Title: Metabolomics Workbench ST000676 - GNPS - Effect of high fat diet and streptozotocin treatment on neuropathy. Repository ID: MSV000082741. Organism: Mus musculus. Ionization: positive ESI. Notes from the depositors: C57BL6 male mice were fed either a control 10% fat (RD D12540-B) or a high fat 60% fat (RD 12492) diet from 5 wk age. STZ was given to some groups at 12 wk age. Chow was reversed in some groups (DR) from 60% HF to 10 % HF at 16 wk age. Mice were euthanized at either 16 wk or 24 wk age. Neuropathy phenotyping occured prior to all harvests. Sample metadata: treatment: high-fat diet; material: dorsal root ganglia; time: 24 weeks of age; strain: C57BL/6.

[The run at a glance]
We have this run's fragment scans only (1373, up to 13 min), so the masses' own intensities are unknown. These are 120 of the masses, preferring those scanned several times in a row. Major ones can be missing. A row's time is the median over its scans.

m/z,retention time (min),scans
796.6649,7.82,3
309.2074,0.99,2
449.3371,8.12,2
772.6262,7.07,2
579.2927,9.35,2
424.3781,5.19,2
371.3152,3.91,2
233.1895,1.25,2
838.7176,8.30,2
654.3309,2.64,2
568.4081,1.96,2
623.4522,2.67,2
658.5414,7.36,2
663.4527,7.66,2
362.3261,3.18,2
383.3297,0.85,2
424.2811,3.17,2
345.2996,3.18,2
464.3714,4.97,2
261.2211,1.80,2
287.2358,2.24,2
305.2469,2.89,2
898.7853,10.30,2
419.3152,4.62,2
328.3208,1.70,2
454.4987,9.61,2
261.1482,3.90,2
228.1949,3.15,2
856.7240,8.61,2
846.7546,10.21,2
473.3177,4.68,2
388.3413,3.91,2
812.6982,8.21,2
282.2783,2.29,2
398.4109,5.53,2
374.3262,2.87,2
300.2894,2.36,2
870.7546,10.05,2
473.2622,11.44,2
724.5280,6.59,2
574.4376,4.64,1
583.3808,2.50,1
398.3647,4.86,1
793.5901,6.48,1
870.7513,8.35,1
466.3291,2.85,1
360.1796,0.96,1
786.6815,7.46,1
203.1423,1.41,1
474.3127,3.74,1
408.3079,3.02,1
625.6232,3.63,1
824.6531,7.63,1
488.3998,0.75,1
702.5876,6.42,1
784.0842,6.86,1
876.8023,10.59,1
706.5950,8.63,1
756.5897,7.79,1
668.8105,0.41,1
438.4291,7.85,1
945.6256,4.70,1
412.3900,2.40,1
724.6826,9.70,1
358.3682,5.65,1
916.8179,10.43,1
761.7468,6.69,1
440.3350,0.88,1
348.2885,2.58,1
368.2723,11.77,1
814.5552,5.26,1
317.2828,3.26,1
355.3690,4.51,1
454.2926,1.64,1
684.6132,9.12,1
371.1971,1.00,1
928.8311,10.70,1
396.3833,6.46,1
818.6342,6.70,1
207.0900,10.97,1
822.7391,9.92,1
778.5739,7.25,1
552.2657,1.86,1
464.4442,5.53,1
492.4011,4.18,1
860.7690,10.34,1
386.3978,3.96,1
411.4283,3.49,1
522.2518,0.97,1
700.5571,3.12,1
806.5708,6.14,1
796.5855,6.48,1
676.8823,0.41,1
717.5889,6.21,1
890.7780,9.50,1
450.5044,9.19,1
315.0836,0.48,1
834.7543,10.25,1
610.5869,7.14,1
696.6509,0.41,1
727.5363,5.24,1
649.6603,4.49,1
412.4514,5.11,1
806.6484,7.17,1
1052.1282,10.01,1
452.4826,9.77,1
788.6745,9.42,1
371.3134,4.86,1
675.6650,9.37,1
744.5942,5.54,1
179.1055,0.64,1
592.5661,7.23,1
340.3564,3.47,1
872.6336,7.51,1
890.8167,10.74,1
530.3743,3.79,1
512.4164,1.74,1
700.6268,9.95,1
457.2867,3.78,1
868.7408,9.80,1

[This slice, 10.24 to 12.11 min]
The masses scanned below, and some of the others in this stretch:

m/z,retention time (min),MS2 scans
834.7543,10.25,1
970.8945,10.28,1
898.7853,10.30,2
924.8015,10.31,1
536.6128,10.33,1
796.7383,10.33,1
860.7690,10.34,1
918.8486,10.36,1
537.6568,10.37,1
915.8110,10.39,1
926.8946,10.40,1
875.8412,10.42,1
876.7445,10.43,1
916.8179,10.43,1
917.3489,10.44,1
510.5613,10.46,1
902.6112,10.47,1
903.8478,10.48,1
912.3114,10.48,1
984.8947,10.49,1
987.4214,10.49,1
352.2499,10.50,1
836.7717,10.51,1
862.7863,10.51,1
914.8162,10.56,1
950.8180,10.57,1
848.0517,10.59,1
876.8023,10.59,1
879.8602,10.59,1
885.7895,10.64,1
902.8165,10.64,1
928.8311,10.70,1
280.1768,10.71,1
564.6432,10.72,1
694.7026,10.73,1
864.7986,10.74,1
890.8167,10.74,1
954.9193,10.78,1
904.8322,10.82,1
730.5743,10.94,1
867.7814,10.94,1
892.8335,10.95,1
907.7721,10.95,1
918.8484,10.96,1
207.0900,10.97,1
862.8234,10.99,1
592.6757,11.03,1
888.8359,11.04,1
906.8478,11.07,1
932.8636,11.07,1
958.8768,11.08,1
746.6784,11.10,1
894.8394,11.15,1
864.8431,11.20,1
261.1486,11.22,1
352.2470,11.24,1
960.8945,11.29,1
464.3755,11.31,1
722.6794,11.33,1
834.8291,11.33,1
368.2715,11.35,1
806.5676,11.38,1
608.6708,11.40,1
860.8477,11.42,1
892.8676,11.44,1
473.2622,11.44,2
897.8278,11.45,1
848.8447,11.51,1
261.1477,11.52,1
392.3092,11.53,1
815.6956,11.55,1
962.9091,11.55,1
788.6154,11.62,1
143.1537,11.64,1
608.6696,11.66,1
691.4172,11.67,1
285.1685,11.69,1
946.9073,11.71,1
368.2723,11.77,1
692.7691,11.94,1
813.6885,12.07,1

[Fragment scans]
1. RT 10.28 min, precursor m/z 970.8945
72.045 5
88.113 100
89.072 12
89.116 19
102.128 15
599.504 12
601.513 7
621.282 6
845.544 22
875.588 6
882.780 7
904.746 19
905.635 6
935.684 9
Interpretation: Fragments with one fitting formula: 102.128 C6H16N+.

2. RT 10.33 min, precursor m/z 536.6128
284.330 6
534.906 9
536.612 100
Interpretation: Likely formula C37H78N ([M]+, ion C37H78N+).

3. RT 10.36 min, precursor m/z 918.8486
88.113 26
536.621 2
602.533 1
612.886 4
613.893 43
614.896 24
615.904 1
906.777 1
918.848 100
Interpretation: Best ion formula, uncertain: C58H112NO6+. A better scan would help confirm this.

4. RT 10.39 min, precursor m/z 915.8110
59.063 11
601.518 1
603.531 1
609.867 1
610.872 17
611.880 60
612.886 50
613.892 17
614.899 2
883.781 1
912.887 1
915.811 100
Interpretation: The ion is C57H107N2O6+. Another ion of the same compound would help confirm this. Much of the strong signal is not assigned to this ion.

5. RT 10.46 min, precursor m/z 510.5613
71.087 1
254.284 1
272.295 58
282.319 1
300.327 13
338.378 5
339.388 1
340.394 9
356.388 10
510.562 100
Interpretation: Likely formula C34H72NO ([M]+, ion C34H72NO+). Confidence 0.76.
Ranked candidates for C34H72NO [M]+:
0.14 CCCCCCCCCCCCCCCCC[N+](CCO)(CCCC)CCCCCCCCCCC (in silico)
0.86 not listed
Peaks:
272.295 = C17H38NO+
300.327 = C19H42NO+
338.378 = C23H48N+
340.394 = C23H50N+
356.388 = C23H50NO+
510.562 = C34H72NO+ (precursor)

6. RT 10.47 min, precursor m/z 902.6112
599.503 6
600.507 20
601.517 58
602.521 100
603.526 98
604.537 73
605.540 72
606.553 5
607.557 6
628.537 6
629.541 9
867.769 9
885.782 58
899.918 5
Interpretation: Best ion formula, uncertain: C48H89NO12P+. Confidence 0.82.
Peaks:
599.503 = C39H67O4+
601.517 = C39H69O4+

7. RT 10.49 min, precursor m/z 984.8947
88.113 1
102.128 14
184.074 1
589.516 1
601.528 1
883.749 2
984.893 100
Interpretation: Best ion formula, uncertain: C63H118NO6+. Confidence 0.87. Class: Glycerolipids.
Peaks:
589.516 = C38H69O4+
984.893 = C63H118NO6+ (precursor)

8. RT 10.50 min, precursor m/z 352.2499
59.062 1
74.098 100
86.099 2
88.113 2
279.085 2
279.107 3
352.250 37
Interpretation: Best ion formula, uncertain: C20H34NO4+. A better scan would help confirm this.

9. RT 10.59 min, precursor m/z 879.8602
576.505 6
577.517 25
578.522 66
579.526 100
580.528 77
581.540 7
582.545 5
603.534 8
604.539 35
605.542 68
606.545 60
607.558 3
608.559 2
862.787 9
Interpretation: Best ion formula, uncertain: C56H112NO5+. The selected precursor is its M+1 isotope peak.

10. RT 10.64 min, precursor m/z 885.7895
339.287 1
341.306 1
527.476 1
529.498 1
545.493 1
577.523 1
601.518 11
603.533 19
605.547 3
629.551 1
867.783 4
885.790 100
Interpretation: Best ion formula, uncertain: C57H105O6+.
Peaks:
545.493 = C36H65O3+
601.518 = C39H69O4+
603.533 = C39H71O4+
605.547 = C39H73O4+
629.551 = C41H73O4+
867.783 = C57H103O5+
885.790 = C57H105O6+ (precursor)

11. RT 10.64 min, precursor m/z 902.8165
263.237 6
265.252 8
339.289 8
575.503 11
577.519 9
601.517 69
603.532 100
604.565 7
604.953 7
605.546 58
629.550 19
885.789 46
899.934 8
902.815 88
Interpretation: [M+NH4]+ of TG 54:3, C57H104O6 (rule-based lipid annotation).
Peaks:
263.237 = C18H31O+
265.252 = C18H33O+
339.289 = C21H39O3+
575.503 = C37H67O4+
577.519 = C37H69O4+
601.517 = C39H69O4+
603.532 = C39H71O4+
604.565 = C39H74NO3+
629.550 = C41H73O4+
885.789 = C57H105O6+
902.815 = C57H108NO6+ (precursor)

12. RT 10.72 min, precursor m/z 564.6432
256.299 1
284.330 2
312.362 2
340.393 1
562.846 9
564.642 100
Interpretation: Best ion formula, uncertain: C39H82N+.

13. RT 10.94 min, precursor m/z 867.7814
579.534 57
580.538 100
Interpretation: Best ion formula, uncertain: C55H104NaO5+. Another ion of the same compound would help confirm this.

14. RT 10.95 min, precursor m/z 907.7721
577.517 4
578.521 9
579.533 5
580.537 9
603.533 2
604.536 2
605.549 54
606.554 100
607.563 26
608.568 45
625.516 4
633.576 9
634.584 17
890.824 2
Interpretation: Best ion formula, uncertain: C57H104NaO6+. The call may need more than this one scan. Confidence 0.65.
Peaks:
633.576 = C39H78NaO4+

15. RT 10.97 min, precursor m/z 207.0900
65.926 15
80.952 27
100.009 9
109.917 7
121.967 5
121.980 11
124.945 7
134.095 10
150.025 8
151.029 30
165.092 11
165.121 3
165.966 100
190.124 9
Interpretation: Likely inorganic or metal-containing ion. A better scan would help confirm this. Confidence 0.76.

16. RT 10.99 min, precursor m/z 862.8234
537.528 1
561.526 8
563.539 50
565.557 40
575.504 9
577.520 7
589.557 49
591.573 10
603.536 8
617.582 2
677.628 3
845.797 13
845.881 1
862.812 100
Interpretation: Level 3: C55H104O5 | [M+NH4]+ | TG O-52:2 or isomer. Belongs to ether triacylglycerol.
Peaks:
561.526 = C37H69O3+
563.539 = C37H71O3+
565.557 = C37H73O3+
589.557 = C39H73O3+
845.797 = C55H105O5+
862.812 = C55H108NO5+ (precursor)

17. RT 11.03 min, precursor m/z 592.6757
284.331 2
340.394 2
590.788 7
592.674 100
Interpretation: Best ion formula, uncertain: C41H86N+.

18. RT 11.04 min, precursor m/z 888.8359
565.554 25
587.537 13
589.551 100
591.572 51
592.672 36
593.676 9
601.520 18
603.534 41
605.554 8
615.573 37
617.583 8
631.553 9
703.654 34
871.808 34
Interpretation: The ion is C57H110NO5+. Confidence 0.99. Class: Glycerolipids.
Peaks:
565.554 = C37H73O3+
587.537 = C39H71O3+
591.572 = C39H75O3+
592.672 = C41H86N+
603.534 = C39H71O4+
615.573 = C41H75O3+
617.583 = C41H77O3+
871.808 = C57H107O5+

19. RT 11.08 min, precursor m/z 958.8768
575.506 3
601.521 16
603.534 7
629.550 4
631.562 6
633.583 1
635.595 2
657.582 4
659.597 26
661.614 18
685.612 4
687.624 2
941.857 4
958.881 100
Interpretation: triacylglycerol; TG 58:3; C61H112O6; [M+NH4]+.
Peaks:
575.506 = C37H67O4+
601.521 = C39H69O4+
603.534 = C39H71O4+
629.550 = C41H73O4+
633.583 = C41H77O4+
635.595 = C41H79O4+
657.582 = C43H77O4+
659.597 = C43H79O4+
661.614 = C43H81O4+
685.612 = C45H81O4+
941.857 = C61H113O6+
958.881 = C61H116NO6+ (precursor)

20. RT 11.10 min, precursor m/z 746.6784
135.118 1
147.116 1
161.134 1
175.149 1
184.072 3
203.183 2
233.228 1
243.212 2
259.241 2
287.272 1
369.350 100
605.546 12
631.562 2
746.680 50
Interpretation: [M+NH4]+ of CE 24:4, C51H84O2 (rule-based lipid annotation).
Peaks:
369.350 = C27H45+
746.680 = C51H88NO2+ (precursor)

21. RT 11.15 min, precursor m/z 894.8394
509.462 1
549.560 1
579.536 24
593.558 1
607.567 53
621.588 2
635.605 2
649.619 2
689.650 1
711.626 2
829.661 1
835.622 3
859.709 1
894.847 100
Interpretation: Best ion formula, uncertain: C56H110NO6+.

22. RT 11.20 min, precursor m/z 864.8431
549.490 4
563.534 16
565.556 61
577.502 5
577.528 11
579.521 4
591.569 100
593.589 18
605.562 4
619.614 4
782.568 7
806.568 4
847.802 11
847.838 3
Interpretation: Best ion formula, uncertain: C55H110NO5+.
Peaks:
565.556 = C37H73O3+
591.569 = C39H75O3+
593.589 = C39H77O3+

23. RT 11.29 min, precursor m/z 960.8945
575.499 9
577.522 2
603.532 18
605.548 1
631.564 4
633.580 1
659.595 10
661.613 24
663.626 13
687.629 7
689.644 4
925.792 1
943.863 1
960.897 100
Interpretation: triacylglycerol; TG 58:2; C61H114O6; [M+NH4]+.
Peaks:
603.532 = C39H71O4+
605.548 = C39H73O4+
631.564 = C41H75O4+
633.580 = C41H77O4+
659.595 = C43H79O4+
661.613 = C43H81O4+
663.626 = C43H83O4+
687.629 = C45H83O4+
689.644 = C45H85O4+
960.897 = C61H118NO6+ (precursor)

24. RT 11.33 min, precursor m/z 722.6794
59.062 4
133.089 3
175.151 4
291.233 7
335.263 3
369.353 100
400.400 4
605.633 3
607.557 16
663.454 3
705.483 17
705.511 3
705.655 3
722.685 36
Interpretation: cholesteryl ester; CE 22:2; C49H84O2; [M+NH4]+.
Peaks:
291.233 = C19H31O2+
369.353 = C27H45+
722.685 = C49H88NO2+ (precursor)

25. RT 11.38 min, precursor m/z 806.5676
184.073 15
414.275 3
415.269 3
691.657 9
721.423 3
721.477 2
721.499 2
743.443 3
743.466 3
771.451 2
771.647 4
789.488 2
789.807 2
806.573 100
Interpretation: Lipid: PC 38:6 (C46H80NO8P, [M+H]+).
Peaks:
184.073 = C5H15NO4P+
721.477 = C41H70O8P+
721.499 = C45H70O5P+
806.573 = C46H81NO8P+ (precursor)

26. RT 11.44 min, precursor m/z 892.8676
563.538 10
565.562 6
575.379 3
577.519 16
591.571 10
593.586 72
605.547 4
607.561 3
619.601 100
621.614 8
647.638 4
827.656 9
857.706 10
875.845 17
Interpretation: Best ion formula, uncertain: C57H114NO5+.
Peaks:
563.538 = C37H71O3+
591.571 = C39H75O3+
593.586 = C39H77O3+
619.601 = C41H79O3+
875.845 = C57H111O5+

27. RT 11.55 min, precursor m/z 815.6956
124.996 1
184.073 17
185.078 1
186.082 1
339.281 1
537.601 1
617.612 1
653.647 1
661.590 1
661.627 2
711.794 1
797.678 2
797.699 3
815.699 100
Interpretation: [M+H]+ of SM 42:1;O2, C47H95N2O6P (rule-based lipid annotation).
Peaks:
184.073 = C5H15NO4P+
815.699 = C47H96N2O6P+ (precursor)

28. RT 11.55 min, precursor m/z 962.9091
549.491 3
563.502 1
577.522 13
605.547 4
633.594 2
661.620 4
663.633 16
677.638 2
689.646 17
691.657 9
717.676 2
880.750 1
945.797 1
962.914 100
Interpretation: triacylglycerol; TG 58:1; C61H116O6; [M+NH4]+.
Peaks:
549.491 = C35H65O4+
563.502 = C36H67O4+
605.547 = C39H73O4+
689.646 = C45H85O4+
691.657 = C45H87O4+
717.676 = C47H89O4+
962.914 = C61H120NO6+ (precursor)

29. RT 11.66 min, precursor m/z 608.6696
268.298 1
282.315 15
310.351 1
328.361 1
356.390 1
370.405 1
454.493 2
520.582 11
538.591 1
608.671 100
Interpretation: The ion is C41H86NO+. Confidence 0.98.
Peaks:
282.315 = C19H40N+
370.405 = C24H52NO+
520.582 = C36H74N+
538.591 = C36H76NO+
608.671 = C41H86NO+ (precursor)

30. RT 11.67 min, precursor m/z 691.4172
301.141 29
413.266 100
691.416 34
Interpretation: The ion is C40H60NaO8+. Confidence 0.90.
Peaks:
301.141 = C16H22NaO4+
691.416 = C40H60NaO8+ (precursor)

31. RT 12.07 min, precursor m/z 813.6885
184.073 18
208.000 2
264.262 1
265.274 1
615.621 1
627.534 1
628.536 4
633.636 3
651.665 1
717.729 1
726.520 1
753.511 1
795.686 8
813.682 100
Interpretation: sphingomyelin; SM 42:2;O2; C47H93N2O6P; [M+H]+.
Peaks:
184.073 = C5H15NO4P+
208.000 = C5H7NO6P+
633.636 = C46H81+
813.682 = C47H94N2O6P+ (precursor)

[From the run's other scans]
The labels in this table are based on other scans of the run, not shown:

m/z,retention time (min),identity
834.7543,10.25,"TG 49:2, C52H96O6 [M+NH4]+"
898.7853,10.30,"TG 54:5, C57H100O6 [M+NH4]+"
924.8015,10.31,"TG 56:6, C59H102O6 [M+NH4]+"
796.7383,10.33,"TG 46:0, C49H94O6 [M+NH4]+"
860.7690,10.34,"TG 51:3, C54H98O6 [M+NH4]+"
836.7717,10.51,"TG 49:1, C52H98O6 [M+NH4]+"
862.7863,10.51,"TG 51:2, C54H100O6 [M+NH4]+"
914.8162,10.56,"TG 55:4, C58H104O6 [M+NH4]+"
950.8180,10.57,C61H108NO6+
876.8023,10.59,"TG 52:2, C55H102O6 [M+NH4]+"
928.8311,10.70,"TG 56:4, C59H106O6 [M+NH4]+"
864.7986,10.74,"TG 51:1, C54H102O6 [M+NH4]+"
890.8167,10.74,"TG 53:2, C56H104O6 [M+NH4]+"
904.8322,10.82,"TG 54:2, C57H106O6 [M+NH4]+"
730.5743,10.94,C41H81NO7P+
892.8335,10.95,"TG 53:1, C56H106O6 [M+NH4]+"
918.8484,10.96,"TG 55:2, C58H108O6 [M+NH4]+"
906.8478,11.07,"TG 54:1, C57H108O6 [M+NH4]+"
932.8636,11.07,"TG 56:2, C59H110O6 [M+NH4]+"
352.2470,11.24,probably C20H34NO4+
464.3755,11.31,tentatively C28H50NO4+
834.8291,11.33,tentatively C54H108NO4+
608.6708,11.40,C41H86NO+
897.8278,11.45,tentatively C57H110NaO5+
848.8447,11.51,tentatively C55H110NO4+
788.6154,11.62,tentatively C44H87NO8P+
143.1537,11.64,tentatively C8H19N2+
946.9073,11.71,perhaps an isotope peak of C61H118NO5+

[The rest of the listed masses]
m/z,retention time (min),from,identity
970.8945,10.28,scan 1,unassigned
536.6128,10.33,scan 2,probably C37H78N [M]+
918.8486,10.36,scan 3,tentatively C58H112NO6+
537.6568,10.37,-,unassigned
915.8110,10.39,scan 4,probably C57H107N2O6+ (the spectrum may be mixed)
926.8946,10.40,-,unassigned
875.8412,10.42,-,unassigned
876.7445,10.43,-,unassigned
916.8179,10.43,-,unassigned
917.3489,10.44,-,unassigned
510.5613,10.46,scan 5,probably C34H72NO [M]+
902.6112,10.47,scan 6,tentatively C48H89NO12P+
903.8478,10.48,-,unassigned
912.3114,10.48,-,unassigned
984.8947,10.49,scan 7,tentatively C63H118NO6+
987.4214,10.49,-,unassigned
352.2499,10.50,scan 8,tentatively C20H34NO4+
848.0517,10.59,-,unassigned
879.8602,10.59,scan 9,perhaps an isotope peak of C56H112NO5+
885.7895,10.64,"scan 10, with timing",probably [M+H]+ of the molecule that gives 902.8165 (TG 54:3)
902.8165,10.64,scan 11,"TG 54:3, C57H104O6 [M+NH4]+"
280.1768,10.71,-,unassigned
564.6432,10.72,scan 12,tentatively C39H82N+
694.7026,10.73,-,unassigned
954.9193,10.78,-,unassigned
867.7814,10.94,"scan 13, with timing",probably [M+Na]+ of the molecule that gives 862.8234 (tentatively TG O-52:2 or an isomer)
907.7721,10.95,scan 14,tentatively C57H104NaO6+
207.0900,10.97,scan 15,probably an inorganic or metal-containing ion
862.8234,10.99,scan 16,"tentatively TG O-52:2 or an isomer, C55H104O5 [M+NH4]+"
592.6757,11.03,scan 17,tentatively C41H86N+
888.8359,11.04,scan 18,C57H110NO5+
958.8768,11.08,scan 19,"TG 58:3, C61H112O6 [M+NH4]+"
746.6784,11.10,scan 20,"CE 24:4, C51H84O2 [M+NH4]+"
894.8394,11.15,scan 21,perhaps an isotope peak of C56H110NO6+
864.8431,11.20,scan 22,tentatively C55H110NO5+
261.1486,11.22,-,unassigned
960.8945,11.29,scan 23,"TG 58:2, C61H114O6 [M+NH4]+"
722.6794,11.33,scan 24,"CE 22:2, C49H84O2 [M+NH4]+"
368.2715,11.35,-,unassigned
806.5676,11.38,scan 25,"PC 38:6, C46H80NO8P [M+H]+"
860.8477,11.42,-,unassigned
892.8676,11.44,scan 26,tentatively C57H114NO5+
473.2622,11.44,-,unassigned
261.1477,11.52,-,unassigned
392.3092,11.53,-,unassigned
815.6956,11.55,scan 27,"SM 42:1;O2, C47H95N2O6P [M+H]+"
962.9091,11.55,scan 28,"TG 58:1, C61H116O6 [M+NH4]+"
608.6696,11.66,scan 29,C41H86NO+
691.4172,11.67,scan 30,C40H60NaO8+
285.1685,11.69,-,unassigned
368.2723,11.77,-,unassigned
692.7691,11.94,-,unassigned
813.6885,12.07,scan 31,"SM 42:2;O2, C47H93N2O6P [M+H]+"

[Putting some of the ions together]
- At 10.64 min, 2 masses probably come from one molecule, TG 54:3 (C57H104O6): 902.8165 [M+NH4]+ and 885.7895 [M+H]+.
- At 10.99 min, 2 masses probably come from one molecule, tentatively TG O-52:2 or an isomer (C55H104O5): 862.8234 [M+NH4]+ and 867.7814 [M+Na]+.